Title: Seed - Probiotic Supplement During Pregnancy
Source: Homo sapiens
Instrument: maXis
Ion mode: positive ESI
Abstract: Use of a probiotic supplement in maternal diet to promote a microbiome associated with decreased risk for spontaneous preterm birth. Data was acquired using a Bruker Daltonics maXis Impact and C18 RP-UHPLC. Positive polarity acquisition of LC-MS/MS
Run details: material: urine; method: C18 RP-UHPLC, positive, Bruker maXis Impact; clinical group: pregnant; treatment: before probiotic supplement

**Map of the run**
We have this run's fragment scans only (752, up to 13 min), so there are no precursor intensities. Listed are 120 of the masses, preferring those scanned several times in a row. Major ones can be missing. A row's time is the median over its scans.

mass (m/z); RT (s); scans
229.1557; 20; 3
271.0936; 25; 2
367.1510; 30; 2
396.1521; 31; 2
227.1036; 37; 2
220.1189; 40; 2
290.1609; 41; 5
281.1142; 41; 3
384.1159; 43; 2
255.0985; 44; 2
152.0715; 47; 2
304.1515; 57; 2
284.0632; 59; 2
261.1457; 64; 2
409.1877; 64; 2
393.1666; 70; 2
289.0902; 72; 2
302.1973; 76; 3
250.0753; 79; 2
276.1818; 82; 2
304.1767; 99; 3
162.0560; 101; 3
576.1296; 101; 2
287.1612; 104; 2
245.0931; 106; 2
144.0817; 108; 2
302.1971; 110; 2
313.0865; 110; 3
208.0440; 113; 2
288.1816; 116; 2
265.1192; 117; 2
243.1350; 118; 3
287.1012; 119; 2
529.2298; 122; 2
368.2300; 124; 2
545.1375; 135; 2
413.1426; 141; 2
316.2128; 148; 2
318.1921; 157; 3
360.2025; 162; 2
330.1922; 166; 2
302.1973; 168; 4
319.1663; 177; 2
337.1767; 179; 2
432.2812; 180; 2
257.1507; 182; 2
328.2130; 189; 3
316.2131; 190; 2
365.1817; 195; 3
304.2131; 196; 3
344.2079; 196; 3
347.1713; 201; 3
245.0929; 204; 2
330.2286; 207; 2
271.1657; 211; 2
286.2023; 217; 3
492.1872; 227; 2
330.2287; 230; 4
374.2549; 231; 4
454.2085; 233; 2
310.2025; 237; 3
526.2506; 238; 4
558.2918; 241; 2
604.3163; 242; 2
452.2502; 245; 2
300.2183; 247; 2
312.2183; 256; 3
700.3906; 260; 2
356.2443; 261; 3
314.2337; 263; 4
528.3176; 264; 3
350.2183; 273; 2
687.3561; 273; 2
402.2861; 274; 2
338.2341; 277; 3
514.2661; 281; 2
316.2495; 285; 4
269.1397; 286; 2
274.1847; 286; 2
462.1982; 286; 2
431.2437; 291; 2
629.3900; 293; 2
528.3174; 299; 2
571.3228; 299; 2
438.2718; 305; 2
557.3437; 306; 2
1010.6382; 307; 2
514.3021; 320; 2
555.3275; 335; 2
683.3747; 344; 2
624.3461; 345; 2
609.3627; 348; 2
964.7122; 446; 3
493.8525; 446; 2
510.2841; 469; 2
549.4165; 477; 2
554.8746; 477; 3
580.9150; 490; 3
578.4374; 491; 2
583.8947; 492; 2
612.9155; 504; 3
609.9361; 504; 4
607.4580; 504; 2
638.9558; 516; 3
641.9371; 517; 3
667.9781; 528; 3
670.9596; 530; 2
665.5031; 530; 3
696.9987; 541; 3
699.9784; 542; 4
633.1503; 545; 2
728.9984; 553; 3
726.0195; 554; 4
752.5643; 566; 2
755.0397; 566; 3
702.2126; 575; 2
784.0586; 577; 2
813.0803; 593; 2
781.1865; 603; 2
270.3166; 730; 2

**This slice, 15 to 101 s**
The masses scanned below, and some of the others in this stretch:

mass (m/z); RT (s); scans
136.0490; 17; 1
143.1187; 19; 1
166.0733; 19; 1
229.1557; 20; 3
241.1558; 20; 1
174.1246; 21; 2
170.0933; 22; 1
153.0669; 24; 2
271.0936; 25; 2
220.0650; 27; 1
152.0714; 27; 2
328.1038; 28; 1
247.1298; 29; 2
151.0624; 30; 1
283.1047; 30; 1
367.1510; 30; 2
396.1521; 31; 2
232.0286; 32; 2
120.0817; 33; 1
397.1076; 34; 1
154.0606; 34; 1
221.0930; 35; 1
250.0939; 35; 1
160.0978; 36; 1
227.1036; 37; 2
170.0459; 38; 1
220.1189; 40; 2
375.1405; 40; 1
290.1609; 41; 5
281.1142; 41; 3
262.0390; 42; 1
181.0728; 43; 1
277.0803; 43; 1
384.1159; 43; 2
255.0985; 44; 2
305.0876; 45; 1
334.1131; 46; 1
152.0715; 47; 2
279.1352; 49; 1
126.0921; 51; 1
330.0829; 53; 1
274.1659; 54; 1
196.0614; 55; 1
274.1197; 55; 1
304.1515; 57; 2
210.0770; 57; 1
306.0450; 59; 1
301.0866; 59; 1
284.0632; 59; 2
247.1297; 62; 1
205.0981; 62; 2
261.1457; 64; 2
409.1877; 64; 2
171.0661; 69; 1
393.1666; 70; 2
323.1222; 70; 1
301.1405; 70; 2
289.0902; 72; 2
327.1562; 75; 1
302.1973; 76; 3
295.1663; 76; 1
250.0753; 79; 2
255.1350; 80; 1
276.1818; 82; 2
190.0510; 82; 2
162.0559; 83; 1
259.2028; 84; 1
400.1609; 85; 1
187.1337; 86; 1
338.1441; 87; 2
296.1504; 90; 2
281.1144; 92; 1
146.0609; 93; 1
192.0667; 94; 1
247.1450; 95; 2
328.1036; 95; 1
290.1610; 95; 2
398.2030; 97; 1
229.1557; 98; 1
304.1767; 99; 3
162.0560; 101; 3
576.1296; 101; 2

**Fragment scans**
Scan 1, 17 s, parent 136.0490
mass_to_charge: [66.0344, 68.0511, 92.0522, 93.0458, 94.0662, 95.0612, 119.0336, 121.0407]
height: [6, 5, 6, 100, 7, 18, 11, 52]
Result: By mass alone: 66.0344 C4H4N+. No confident formula. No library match.

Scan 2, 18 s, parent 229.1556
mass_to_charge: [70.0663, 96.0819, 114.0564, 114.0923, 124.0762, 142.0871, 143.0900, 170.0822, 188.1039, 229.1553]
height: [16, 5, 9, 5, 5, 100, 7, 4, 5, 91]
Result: Tentatively Tmap, CC(C(=O)N1CCCC1C(=O)[O-])[N+](C)(C)C (C11H21N2O3, [M]+). (p = 0.68).
Peak assignments:
  m/z 70.0663 C4H8N+ loss of C7H13NO3
  m/z 96.0819 C6H10N+ loss of C5H11NO3
  m/z 114.0564 C5H8NO2+ loss of C6H13NO
  m/z 114.0923 C6H12NO+ loss of C5H9NO2
  m/z 124.0762 C7H10NO+ loss of C4H11NO2
  m/z 142.0871 C7H12NO2+ loss of C4H9NO
  m/z 170.0822 C8H12NO3+ loss of C3H9N
  m/z 229.1553 precursor
Possible structures (probability):
  Tmap, CC(C(=O)N1CCCC1C(=O)[O-])[N+](C)(C)C as [M]+, p=0.68
  C[N+](C)(C)CCC(=O)N1CCCC1C(=O)O as [M]+ (in silico), p=0.03
  other, p=0.29

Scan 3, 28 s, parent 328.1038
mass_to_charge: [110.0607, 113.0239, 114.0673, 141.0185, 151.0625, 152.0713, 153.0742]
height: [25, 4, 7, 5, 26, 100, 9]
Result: Likely Acetaminophen glucuronide, CC(=O)Nc1ccc(OC2OC(C(=O)O)C(O)C(O)C2O)cc1 or a close isomer (C14H17NO8, [M+H]+). (p = 0.89).
Peak assignments:
  m/z 110.0607 C6H8NO+
  m/z 113.0239 C5H5O3+
  m/z 141.0185 C6H5O4+ loss of C8H13NO4
  m/z 152.0713 C8H10NO2+ loss of C6H8O6
Possible structures for C14H17NO8 [M+H]+ (probability):
  Acetaminophen glucuronide, CC(=O)Nc1ccc(OC2OC(C(=O)O)C(O)C(O)C2O)cc1, p=0.44
  CC(=O)Nc1ccc(OC(=O)C2OC(O)C(O)C(O)C2O)cc1, p=0.05
  other, p=0.51

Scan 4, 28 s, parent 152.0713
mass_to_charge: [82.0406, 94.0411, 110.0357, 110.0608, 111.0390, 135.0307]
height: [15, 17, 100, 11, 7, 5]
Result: The ion is C8H10NO2+. Possibly formed in the source.

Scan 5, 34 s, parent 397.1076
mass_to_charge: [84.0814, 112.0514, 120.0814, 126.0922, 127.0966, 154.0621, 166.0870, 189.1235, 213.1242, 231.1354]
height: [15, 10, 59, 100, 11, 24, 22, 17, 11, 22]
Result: By mass alone: 126.0922 C7H12NO+, 120.0814 C8H10N+, 84.0814 C5H10N+. Possible markers: 120.0814 (phenylalanine immonium), 84.0814 (lysine or pipecolate immonium). No confident formula. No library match.

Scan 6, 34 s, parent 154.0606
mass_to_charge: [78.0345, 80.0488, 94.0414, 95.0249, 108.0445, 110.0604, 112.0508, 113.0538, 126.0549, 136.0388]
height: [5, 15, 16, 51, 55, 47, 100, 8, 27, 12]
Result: Mass differences fit C2H2O to 112.0508. By mass alone: 112.0508 C4H6N3O+, 95.0249 C4H3N2O+, 78.0345 C5H4N+. No confident formula. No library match.

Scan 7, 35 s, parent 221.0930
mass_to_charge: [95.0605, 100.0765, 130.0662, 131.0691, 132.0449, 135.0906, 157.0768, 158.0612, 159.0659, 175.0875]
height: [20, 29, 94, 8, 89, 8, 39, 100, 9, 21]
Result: Tentatively Oxindolylalanine, NC(CC1C(=O)Nc2ccccc21)C(=O)O (C11H12N2O3, [M+H]+). (p = 0.54).
Peak assignments:
  m/z 95.0605 C5H7N2+ loss of C6H6O3
  m/z 100.0765 C5H10NO+ loss of C6H3NO2
  m/z 130.0662 C9H8N+ loss of C2H5NO3
  m/z 132.0449 C8H6NO+ loss of C3H7NO2
  m/z 157.0768 C10H9N2+ loss of CH2O2 + H2O
  m/z 158.0612 C10H8NO+ loss of CH5NO2
  m/z 175.0875 C10H11N2O+ loss of CH2O2
Possible structures for C11H12N2O3 [M+H]+ (probability):
  Oxindolylalanine, NC(CC1C(=O)Nc2ccccc21)C(=O)O, p=0.54
  2-amino-3-(3-hydroxyindol-3-yl)propanoic acid, NC(CC1(O)C=Nc2ccccc21)C(=O)O, p=0.03
  NC1CC2(O)C(O)c3ccccc3N2C1=O (in silico), p=0.03
  other, p=0.40

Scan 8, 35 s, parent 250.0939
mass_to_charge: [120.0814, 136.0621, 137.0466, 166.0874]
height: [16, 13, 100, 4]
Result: By mass alone: 120.0814 C8H10N+. Possible markers: 120.0814 (phenylalanine immonium). Ranked ion formulas (unconfirmed): C10H20NO2S2+ 0.25. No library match.

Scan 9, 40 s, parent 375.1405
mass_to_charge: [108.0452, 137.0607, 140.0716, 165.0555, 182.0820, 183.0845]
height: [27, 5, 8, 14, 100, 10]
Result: Tentatively COc1cc(NC(C)=O)ccc1OC1OC(C(=O)O)C(O)C(O)C1O or a related isomer (C15H19NO9, [M+NH4]+). (p = 0.61).
Peak assignments:
  m/z 108.0452 C6H6NO+
  m/z 137.0607 C8H9O2+
  m/z 140.0716 C7H10NO2+
  m/z 165.0555 C9H9O3+
  m/z 182.0820 C9H12NO3+ loss of C6H11NO6

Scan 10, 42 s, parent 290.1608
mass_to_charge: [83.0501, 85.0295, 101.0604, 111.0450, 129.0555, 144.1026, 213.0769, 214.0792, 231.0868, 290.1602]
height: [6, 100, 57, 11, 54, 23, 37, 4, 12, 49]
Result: Tentatively the lipid CAR 6:1;O2 (C13H23NO6, [M+H]+). (p = 0.75).
Peak assignments:
  m/z 83.0501 C5H7O+
  m/z 85.0295 C4H5O2+
  m/z 101.0604 C5H9O2+ loss of C8H15NO4
  m/z 111.0450 C6H7O2+ loss of C7H17NO4
  m/z 129.0555 C6H9O3+ loss of C7H15NO3
  m/z 144.1026 C7H14NO2+ loss of C6H10O4
  m/z 213.0769 C10H13O5+
  m/z 231.0868 C10H15O6+ loss of C3H9N
  m/z 290.1602 precursor

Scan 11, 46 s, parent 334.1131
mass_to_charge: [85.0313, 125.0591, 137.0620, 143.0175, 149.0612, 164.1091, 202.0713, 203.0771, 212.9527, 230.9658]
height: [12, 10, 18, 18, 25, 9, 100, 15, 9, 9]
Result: Ion C12H17N5NaO5+, likely [M+Na]+ of C12H17N5O5; structure open. A better scan would help confirm this. (p = 0.83).
Peak assignments:
  m/z 125.0591 C5H7N3O+•
  m/z 149.0612 C9H9O2+ loss of C3H8N5NaO3
  m/z 202.0713 C7H9N5NaO+ loss of C5H8O4

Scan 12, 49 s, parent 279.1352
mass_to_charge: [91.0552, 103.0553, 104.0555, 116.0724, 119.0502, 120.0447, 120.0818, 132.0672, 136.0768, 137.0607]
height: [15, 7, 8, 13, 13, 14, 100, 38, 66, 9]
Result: Tentatively tyrosyl-proline, NC(Cc1ccc(O)cc1)C(=O)N1CCCC1C(=O)O or a related isomer (C14H18N2O4, [M+H]+). (p = 0.65). Likely class: Carboxylic acids and derivatives.
Peak assignments:
  m/z 91.0552 C7H7+ loss of C7H12N2O4
  m/z 103.0553 C8H7+ loss of C6H12N2O4
  m/z 119.0502 C8H7O+ loss of C6H12N2O3
  m/z 120.0447 C7H6NO+ loss of C7H13NO3
  m/z 120.0818 C8H10N+ loss of C6H9NO4
  m/z 132.0672 C5H10NO3+ loss of C9H9NO
  m/z 136.0768 C8H10NO+ loss of C6H9NO3
  m/z 137.0607 C8H9O2+ loss of C6H10N2O2

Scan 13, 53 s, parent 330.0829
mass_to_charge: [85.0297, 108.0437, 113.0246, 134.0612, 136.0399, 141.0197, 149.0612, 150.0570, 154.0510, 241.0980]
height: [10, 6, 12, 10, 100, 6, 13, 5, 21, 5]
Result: Ion C13H16NO9+, likely [M+H]+ of C13H15NO9; structure open. (p = 0.90).
Peak assignments:
  m/z 85.0297 C4H5O2+
  m/z 113.0246 C5H5O3+
  m/z 134.0612 C8H8NO+ loss of C5H8O8
  m/z 136.0399 C7H6NO2+ loss of C6H10O7
  m/z 141.0197 C6H5O4+ loss of C7H11NO5
  m/z 149.0612 C9H9O2+ loss of C4H7NO7
  m/z 154.0510 C7H8NO3+ loss of C6H8O6

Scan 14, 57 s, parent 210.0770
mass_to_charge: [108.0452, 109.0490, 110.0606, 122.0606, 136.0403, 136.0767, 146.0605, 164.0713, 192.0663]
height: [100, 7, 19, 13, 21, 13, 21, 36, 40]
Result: [M+H]+ of C10H11NO4, probably 2-hydroxy-5-(propanoylamino)benzoic acid, CCC(=O)Nc1ccc(O)c(C(=O)O)c1. (p = 0.74).
Peak assignments:
  m/z 108.0452 C6H6NO+ loss of C4H6O3
  m/z 110.0606 C6H8NO+ loss of C4H4O3
  m/z 122.0606 C7H8NO+ loss of C3H4O3
  m/z 136.0403 C7H6NO2+ loss of C3H6O2
  m/z 136.0767 C8H10NO+ loss of C2H2O3
  m/z 146.0605 C9H8NO+ loss of CH2O2 + H2O
  m/z 164.0713 C9H10NO2+ loss of CH2O2
  m/z 192.0663 C10H10NO3+ loss of H2O
Possible structures for C10H11NO4 [M+H]+ (probability):
  2-hydroxy-5-(propanoylamino)benzoic acid, CCC(=O)Nc1ccc(O)c(C(=O)O)c1, p=0.74
  other, p=0.26

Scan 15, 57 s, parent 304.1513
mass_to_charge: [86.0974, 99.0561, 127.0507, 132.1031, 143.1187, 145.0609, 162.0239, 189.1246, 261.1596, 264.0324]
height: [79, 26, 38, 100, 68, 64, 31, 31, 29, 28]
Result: Ion C12H22N3O6+, likely [M+H]+ of C12H21N3O6; structure open. (p = 0.93).
Peak assignments:
  m/z 86.0974 C5H12N+
  m/z 99.0561 C4H7N2O+
  m/z 127.0507 C5H7N2O2+ loss of C7H15NO4
  m/z 132.1031 C6H14NO2+ loss of C6H8N2O4
  m/z 143.1187 C7H15N2O+ loss of C5H7NO5
  m/z 145.0609 C5H9N2O3+ loss of C7H13NO3
  m/z 189.1246 C8H17N2O3+ loss of C4H5NO3
Possible structures for C12H21N3O6 [M+H]+ (probability):
  Asp-Gly-Leu, CC(C)CC(NC(=O)CNC(=O)C(N)CC(=O)O)C(=O)O, p=0.17
  Asp-Gly-Ile, CCC(C)C(NC(=O)CNC(=O)C(N)CC(=O)O)C(=O)O, p=0.06
  other, p=0.77

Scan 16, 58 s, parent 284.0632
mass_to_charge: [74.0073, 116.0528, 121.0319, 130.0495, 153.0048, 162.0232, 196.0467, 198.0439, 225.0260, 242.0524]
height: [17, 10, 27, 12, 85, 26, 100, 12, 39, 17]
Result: Ion C9H18NO5S2+, likely [M+H]+ of C9H17NO5S2; structure open. (p = 1.00).
Peak assignments:
  m/z 74.0073 C2H4NS+
  m/z 116.0528 C5H10NS+ loss of C4H8O5S
  m/z 121.0319 C4H9O2S+ loss of C5H9NO3S
  m/z 153.0048 C4H9O2S2+ loss of C5H9NO3
  m/z 162.0232 C5H8NO3S+ loss of C4H10O2S
  m/z 196.0467 C6H14NO2S2+ loss of C3H4O3
  m/z 198.0439 C5H12NO5S+ loss of C4H6S
  m/z 225.0260 C7H13O4S2+ loss of C2H5NO
  m/z 242.0524 C7H16NO4S2+ loss of C2H2O
Possible structures for C9H17NO5S2 [M+H]+ (probability):
  CC(=O)NC(CSCCCS(C)(=O)=O)C(=O)O (in silico), p=0.17
  other, p=0.83

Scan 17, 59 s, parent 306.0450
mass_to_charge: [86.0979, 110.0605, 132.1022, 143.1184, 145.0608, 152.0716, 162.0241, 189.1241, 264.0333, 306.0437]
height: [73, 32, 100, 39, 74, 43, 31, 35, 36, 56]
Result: Elutes with scan 16, and the two masses fit one molecule, C9H17NO5S2, as [M+H]+ there and [M+Na]+ here. Without that clue: By mass alone: 152.0716 C8H10NO2+. No confident formula. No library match.

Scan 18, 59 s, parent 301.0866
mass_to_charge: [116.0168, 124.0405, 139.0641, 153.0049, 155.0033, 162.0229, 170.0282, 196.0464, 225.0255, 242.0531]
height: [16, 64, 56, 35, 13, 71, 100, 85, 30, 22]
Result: Ion C12H17N2O5S+, likely [M+H]+ of C12H16N2O5S; structure open. (p = 0.75).
Peak assignments:
  m/z 116.0168 C4H6NOS+ loss of C8H11NO4
  m/z 124.0405 C6H6NO2+ loss of C6H11NO3S
  m/z 139.0641 C7H9NO2+•
  m/z 162.0229 C5H8NO3S+ loss of C7H9NO2
  m/z 170.0282 C7H8NO2S+ loss of C5H9NO3

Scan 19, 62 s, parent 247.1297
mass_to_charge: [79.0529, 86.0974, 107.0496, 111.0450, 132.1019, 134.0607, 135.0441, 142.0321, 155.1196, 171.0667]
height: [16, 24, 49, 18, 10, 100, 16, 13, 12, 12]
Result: Tentative composition C10H19N2O5+. (p = 0.53).
Peak assignments:
  m/z 86.0974 C5H12N+ loss of C5H7NO5
  m/z 107.0496 C7H7O+
  m/z 111.0450 C6H7O2+ loss of C4H12N2O3
  m/z 132.1019 C6H14NO2+ loss of C4H5NO3
  m/z 134.0607 C8H8NO+
  m/z 135.0441 C8H7O2+
  m/z 155.1196 C8H15N2O+ loss of C2H4O4
  m/z 171.0667 C8H11O4+ loss of C2H8N2O

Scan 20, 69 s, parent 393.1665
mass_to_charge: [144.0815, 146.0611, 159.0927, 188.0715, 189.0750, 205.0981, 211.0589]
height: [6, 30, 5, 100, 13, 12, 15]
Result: By mass alone: 159.0927 C10H11N2+, 144.0815 C10H10N+. No confident formula. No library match.

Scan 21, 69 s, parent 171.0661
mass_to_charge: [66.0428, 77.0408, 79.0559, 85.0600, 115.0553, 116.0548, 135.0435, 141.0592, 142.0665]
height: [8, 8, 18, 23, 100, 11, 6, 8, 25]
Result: No confident formula. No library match.

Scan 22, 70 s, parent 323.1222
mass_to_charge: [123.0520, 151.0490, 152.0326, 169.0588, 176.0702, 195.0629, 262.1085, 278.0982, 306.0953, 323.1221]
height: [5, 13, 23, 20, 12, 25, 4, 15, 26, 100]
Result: Ion C13H20N2NaO6+, likely [M+Na]+ of C13H20N2O6; structure open. (p = 0.97). Likely class: Carboxylic acids and derivatives.
Peak assignments:
  m/z 151.0490 C5H8N2NaO2+ loss of C8H12O4
  m/z 152.0326 C5H7NNaO3+ loss of C8H13NO3
  m/z 169.0588 C5H10N2NaO3+ loss of C8H10O3
  m/z 176.0702 C8H11NNaO2+ loss of C5H9NO4
  m/z 306.0953 C13H17NNaO6+ loss of NH3
  m/z 323.1221 precursor

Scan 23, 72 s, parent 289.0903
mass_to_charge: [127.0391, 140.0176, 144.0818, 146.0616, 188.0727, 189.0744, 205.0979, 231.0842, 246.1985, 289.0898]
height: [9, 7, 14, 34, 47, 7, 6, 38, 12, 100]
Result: No confident formula. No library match.

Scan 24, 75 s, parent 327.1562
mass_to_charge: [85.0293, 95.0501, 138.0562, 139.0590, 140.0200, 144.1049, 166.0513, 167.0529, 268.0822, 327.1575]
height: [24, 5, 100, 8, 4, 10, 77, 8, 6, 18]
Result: Ranked ion formulas (unconfirmed): C15H23N2O6+ 0.69. If right, neutral C15H22N2O6, [M+H]+. Assuming C15H23N2O6+: fragments: 268.0822 C12H14NO6+, 166.0513 C8H8NO3+, 140.0200 C2H6NO6+, 138.0562 C7H8NO2+, 95.0501 C6H7O+, 85.0293 C4H5O2+. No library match.

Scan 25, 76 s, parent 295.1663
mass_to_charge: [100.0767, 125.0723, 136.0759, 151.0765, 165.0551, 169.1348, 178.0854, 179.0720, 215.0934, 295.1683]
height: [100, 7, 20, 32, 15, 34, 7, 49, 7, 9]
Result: Ion C15H23N2O4+, likely [M+H]+ of C15H22N2O4; structure open. (p = 0.83).
Peak assignments:
  m/z 100.0767 C5H10NO+ loss of C10H13NO3
  m/z 125.0723 C6H9N2O+ loss of C9H14O3
  m/z 136.0759 C8H10NO+ loss of C7H13NO3
  m/z 151.0765 C9H11O2+ loss of C6H12N2O2
  m/z 165.0551 C9H9O3+ loss of C6H14N2O
  m/z 169.1348 C9H17N2O+ loss of C6H6O3
  m/z 179.0720 C10H11O3+ loss of C5H12N2O
  m/z 295.1683 precursor

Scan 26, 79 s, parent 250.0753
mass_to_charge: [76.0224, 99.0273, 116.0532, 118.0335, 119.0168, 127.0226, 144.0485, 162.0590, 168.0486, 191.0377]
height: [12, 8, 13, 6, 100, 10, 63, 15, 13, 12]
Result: Ion C9H16NO5S+, likely [M+H]+ of C9H15NO5S; structure open. (p = 0.99). Likely class: Carboxylic acids and derivatives.
Peak assignments:
  m/z 76.0224 C2H6NS+ loss of C7H10O5
  m/z 99.0273 C5H7S+ loss of C4H9NO5
  m/z 116.0532 C5H10NS+ loss of C4H6O5
  m/z 118.0335 C4H8NOS+ loss of C5H8O4
  m/z 119.0168 C4H7O2S+ loss of C5H9NO3
  m/z 127.0226 C6H7OS+ loss of C3H9NO4
  m/z 144.0485 C6H10NOS+ loss of C3H6O4
  m/z 162.0590 C6H12NO2S+ loss of C3H4O3
  m/z 168.0486 C8H10NOS+
  m/z 191.0377 C7H11O4S+ loss of C2H5NO
Possible structures for C9H15NO5S [M+H]+ (probability):
  CC(=O)NC(CSCC(C)C(=O)O)C(=O)O, p=0.26
  2-(2-acetamido-2-carboxyethyl)sulfanylbutanoic acid, CCC(SCC(NC(C)=O)C(=O)O)C(=O)O, p=0.03
  CC(=O)NC(CSCCCC(=O)O)C(=O)O (in silico), p=0.03
  other, p=0.68

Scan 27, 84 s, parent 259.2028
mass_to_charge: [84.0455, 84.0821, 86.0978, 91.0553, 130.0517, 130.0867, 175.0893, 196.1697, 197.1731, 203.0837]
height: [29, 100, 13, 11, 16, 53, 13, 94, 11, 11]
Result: Ion C13H27N2O3+, likely [M+H]+ of C13H26N2O3; structure open. (p = 0.91). Likely class: Carboxylic acids and derivatives.
Peak assignments:
  m/z 84.0455 C4H6NO+ loss of C9H21NO2
  m/z 84.0821 C5H10N+ loss of C8H17NO3
  m/z 86.0978 C5H12N+ loss of C8H15NO3
  m/z 91.0553 C7H7+
  m/z 130.0867 C6H12NO2+ loss of C7H15NO
  m/z 196.1697 C12H22NO+ loss of CH5NO2

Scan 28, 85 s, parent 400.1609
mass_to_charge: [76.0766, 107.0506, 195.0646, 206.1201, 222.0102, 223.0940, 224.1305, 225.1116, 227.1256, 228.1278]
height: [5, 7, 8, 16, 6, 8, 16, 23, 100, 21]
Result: By mass alone: 107.0506 C7H7O+, 76.0766 C3H10NO+. No confident formula. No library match.

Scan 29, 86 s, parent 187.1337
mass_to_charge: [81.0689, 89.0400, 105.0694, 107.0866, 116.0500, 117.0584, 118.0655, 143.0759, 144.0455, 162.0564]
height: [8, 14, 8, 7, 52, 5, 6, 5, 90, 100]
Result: Tentative composition C10H19O3+. This spectrum alone may not be enough to confirm it. Much of the strong signal is not assigned to this ion.

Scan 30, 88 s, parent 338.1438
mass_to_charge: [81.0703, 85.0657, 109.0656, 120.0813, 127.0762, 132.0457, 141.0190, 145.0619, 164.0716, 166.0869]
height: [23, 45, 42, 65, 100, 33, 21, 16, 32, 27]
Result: The ion is C13H24NO9+. (p = 0.95).
Peak assignments:
  m/z 81.0703 C6H9+
  m/z 85.0657 C5H9O+
  m/z 109.0656 C7H9O+
  m/z 127.0762 C7H11O2+
  m/z 141.0190 C6H5O4+
  m/z 164.0716 C9H10NO2+
  m/z 166.0869 C9H12NO2+

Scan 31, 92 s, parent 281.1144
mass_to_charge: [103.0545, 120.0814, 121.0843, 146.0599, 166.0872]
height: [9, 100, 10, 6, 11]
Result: Tentatively beta-aspartyl-phenylalanine, NC(CC(=O)NC(Cc1ccccc1)C(=O)O)C(=O)O (C13H16N2O5, [M+H]+). (p = 0.54).
Peak assignments:
  m/z 103.0545 C8H7+ loss of C5H10N2O5
  m/z 120.0814 C8H10N+ loss of C5H7NO5
  m/z 166.0872 C9H12NO2+ loss of C4H5NO3
Possible structures for C13H16N2O5 [M+H]+ (probability):
  beta-aspartyl-phenylalanine, NC(CC(=O)NC(Cc1ccccc1)C(=O)O)C(=O)O, p=0.54
  Asp-Phe, NC(CC(=O)O)C(=O)NC(Cc1ccccc1)C(=O)O, p=0.06
  other, p=0.40

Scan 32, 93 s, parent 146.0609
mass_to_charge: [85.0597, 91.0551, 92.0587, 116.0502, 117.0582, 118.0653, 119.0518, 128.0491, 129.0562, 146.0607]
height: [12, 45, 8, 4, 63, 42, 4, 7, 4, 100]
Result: The ion is C9H8NO+. Possibly formed in the source. (p = 1.00).
Peak assignments:
  m/z 91.0551 C7H7+ loss of C2HNO
  m/z 116.0502 C8H6N+ loss of CH2O
  m/z 117.0582 C8H7N+•
  m/z 118.0653 C8H8N+ loss of CO
  m/z 146.0607 precursor

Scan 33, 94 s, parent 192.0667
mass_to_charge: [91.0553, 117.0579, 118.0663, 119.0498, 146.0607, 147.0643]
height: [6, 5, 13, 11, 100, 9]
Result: 5-hydroxyindole-3-acetic acid, C10H9NO3, [M+H]+, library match (level 2). SMILES c1c(O)ccc2[nH]cc(CC(=O)O)c12.
Peak assignments:
  m/z 91.0553 C7H7+ loss of C3H3NO3
  m/z 118.0663 C8H8N+ loss of C2H2O3
  m/z 119.0498 C8H7O+ loss of C2H3NO2
  m/z 146.0607 C9H8NO+ loss of CH2O2

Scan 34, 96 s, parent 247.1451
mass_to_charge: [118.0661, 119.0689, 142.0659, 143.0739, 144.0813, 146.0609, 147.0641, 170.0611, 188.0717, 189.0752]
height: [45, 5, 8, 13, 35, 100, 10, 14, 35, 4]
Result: The ion is C14H19N2O2+. (p = 1.00).
Peak assignments:
  m/z 118.0661 C8H8N+ loss of C6H11NO2
  m/z 142.0659 C10H8N+ loss of C4H11NO2
  m/z 143.0739 C10H9N+•
  m/z 144.0813 C10H10N+ loss of C4H9NO2
  m/z 146.0609 C9H8NO+ loss of C5H11NO
  m/z 170.0611 C11H8NO+
  m/z 188.0717 C11H10NO2+ loss of C3H9N

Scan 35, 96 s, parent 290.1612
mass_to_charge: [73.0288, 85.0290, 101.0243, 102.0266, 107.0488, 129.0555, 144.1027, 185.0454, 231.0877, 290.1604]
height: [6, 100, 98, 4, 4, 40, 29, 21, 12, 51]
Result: acylcarnitine; CAR 6:1;O2; C13H23NO6; [M+H]+. The places of the oxygens and of any double bond are not determined.
Peak assignments:
  m/z 73.0288 C3H5O2+
  m/z 85.0290 C4H5O2+
  m/z 101.0243 C4H5O3+ loss of C9H19NO3
  m/z 129.0555 C6H9O3+ loss of C7H15NO3
  m/z 144.1027 C7H14NO2+ loss of C6H10O4
  m/z 231.0877 C10H15O6+ loss of C3H9N
  m/z 290.1604 precursor

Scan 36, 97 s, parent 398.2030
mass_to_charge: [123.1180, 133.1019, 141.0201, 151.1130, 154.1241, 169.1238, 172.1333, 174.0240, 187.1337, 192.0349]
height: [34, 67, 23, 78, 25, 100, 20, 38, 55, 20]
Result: Tentative composition C16H32NO10+. (p = 0.53).
Peak assignments:
  m/z 123.1180 C9H15+
  m/z 133.1019 C10H13+
  m/z 151.1130 C10H15O+
  m/z 154.1241 C9H16NO+
  m/z 169.1238 C10H17O2+
  m/z 172.1333 C9H18NO2+
  m/z 187.1337 C10H19O3+

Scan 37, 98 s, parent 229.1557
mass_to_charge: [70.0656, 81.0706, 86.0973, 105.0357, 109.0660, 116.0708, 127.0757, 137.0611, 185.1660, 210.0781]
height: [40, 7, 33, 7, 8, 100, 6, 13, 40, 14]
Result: Tentatively H-Ile-Pro-OH, CCC(C)C(N)C(=O)N1CCCC1C(=O)O or a related isomer (C11H20N2O3, [M+H]+). (p = 0.50).
Peak assignments:
  m/z 70.0656 C4H8N+ loss of C7H13NO3
  m/z 81.0706 C6H9+ loss of C5H12N2O3
  m/z 86.0973 C5H12N+ loss of C6H9NO3
  m/z 109.0660 C7H9O+ loss of C4H12N2O2
  m/z 116.0708 C5H10NO2+ loss of C6H11NO
  m/z 127.0757 C7H11O2+ loss of C4H10N2O
  m/z 137.0611 C8H9O2+
  m/z 185.1660 C10H21N2O+ loss of CO2

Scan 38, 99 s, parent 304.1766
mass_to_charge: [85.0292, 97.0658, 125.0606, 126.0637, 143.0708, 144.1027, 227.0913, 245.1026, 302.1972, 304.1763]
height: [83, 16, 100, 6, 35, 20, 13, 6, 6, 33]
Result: Level 3: CAR 7:1;O2 | C14H25NO6 | [M+H]+.
Peak assignments:
  m/z 85.0292 C4H5O2+
  m/z 97.0658 C6H9O+
  m/z 125.0606 C7H9O2+ loss of C7H17NO4
  m/z 143.0708 C7H11O3+ loss of C7H15NO3
  m/z 144.1027 C7H14NO2+ loss of C7H12O4
  m/z 245.1026 C11H17O6+ loss of C3H9N
  m/z 304.1763 precursor

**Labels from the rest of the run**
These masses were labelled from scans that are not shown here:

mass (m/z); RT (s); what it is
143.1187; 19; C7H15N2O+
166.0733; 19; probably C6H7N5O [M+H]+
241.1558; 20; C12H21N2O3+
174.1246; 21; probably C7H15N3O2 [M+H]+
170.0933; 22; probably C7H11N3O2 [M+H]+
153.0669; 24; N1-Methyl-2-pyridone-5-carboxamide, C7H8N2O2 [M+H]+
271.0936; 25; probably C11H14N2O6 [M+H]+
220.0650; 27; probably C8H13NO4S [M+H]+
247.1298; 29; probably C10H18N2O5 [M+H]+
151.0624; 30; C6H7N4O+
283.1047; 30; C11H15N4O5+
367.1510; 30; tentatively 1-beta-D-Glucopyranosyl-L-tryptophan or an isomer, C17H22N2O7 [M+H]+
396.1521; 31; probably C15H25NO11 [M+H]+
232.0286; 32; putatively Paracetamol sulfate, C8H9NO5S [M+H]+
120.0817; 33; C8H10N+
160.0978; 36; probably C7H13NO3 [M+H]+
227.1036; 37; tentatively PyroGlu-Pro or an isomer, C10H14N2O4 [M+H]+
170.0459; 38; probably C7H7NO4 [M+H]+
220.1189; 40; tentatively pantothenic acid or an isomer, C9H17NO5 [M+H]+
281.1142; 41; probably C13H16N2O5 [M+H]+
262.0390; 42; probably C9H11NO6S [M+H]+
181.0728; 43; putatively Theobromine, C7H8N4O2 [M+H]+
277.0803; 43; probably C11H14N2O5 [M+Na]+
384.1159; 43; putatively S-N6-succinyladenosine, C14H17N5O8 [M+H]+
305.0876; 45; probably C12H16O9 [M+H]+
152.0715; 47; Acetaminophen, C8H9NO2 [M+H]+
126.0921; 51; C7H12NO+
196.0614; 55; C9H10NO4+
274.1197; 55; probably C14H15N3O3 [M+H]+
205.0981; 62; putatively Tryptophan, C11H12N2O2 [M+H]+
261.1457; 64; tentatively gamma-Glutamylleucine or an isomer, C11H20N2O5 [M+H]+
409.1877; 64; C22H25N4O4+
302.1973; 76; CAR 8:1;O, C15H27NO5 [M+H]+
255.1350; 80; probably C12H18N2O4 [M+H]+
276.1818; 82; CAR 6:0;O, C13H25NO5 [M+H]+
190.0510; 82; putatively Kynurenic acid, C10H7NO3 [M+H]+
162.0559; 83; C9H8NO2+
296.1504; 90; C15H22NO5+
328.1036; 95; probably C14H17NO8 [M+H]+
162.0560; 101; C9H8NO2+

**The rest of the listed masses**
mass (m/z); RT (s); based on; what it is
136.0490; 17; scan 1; unassigned
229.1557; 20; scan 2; tentatively Tmap, C11H21N2O3 [M]+
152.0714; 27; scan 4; probably C8H10NO2+
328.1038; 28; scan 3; likely Acetaminophen glucuronide or an isomer, C14H17NO8 [M+H]+
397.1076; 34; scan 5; unassigned
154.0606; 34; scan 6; unassigned
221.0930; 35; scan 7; tentatively Oxindolylalanine, C11H12N2O3 [M+H]+
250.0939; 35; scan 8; unassigned
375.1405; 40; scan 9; tentatively COc1cc(NC(C)=O)ccc1OC1OC(C(=O)O)C(O)C(O)C1O or an isomer, C15H19NO9 [M+NH4]+
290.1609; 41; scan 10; tentatively CAR 6:1;O2, C13H23NO6 [M+H]+
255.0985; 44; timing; probably [M+H]+ of the molecule that gives 277.0803 (C11H14N2O5)
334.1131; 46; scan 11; probably C12H17N5O5 [M+Na]+
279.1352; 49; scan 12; tentatively tyrosyl-proline or an isomer, C14H18N2O4 [M+H]+
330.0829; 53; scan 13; probably C13H15NO9 [M+H]+
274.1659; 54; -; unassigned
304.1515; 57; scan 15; probably C12H21N3O6 [M+H]+
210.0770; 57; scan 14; likely 2-hydroxy-5-(propanoylamino)benzoic acid, C10H11NO4 [M+H]+
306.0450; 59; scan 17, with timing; probably [M+Na]+ of the molecule that gives 284.0632 (C9H17NO5S2)
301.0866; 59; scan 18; probably C12H16N2O5S [M+H]+
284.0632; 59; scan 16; probably C9H17NO5S2 [M+H]+
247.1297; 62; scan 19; tentatively C10H19N2O5+
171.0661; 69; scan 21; unassigned
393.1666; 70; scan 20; unassigned
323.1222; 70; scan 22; probably C13H20N2O6 [M+Na]+
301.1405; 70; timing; probably [M+H]+ of the molecule that gives 323.1222 (C13H20N2O6)
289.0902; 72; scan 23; unassigned
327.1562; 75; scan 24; unassigned
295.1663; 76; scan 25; probably C15H22N2O4 [M+H]+
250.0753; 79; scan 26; probably C9H15NO5S [M+H]+
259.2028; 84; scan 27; probably C13H26N2O3 [M+H]+
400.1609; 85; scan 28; unassigned
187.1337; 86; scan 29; tentatively C10H19O3+ (the spectrum may be mixed)
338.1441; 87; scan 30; C13H24NO9+
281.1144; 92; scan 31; tentatively beta-aspartyl-phenylalanine, C13H16N2O5 [M+H]+
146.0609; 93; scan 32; C9H8NO+
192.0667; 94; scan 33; putatively 5-hydroxyindole-3-acetic acid, C10H9NO3 [M+H]+
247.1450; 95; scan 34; C14H19N2O2+
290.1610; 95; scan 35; CAR 6:1;O2, C13H23NO6 [M+H]+
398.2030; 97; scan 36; tentatively C16H32NO10+
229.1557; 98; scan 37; tentatively H-Ile-Pro-OH or an isomer, C11H20N2O3 [M+H]+
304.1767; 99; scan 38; CAR 7:1;O2, C14H25NO6 [M+H]+
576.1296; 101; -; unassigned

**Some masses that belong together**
- At 43 s, 2 masses probably come from one molecule, C11H14N2O5: 277.0803 [M+Na]+ and 255.0985 [M+H]+.
- At 59 s, 2 masses probably come from one molecule, C9H17NO5S2: 284.0632 [M+H]+ and 306.0450 [M+Na]+.
- At 70 s, 2 masses probably come from one molecule, C13H20N2O6: 323.1222 [M+Na]+ and 301.1405 [M+H]+.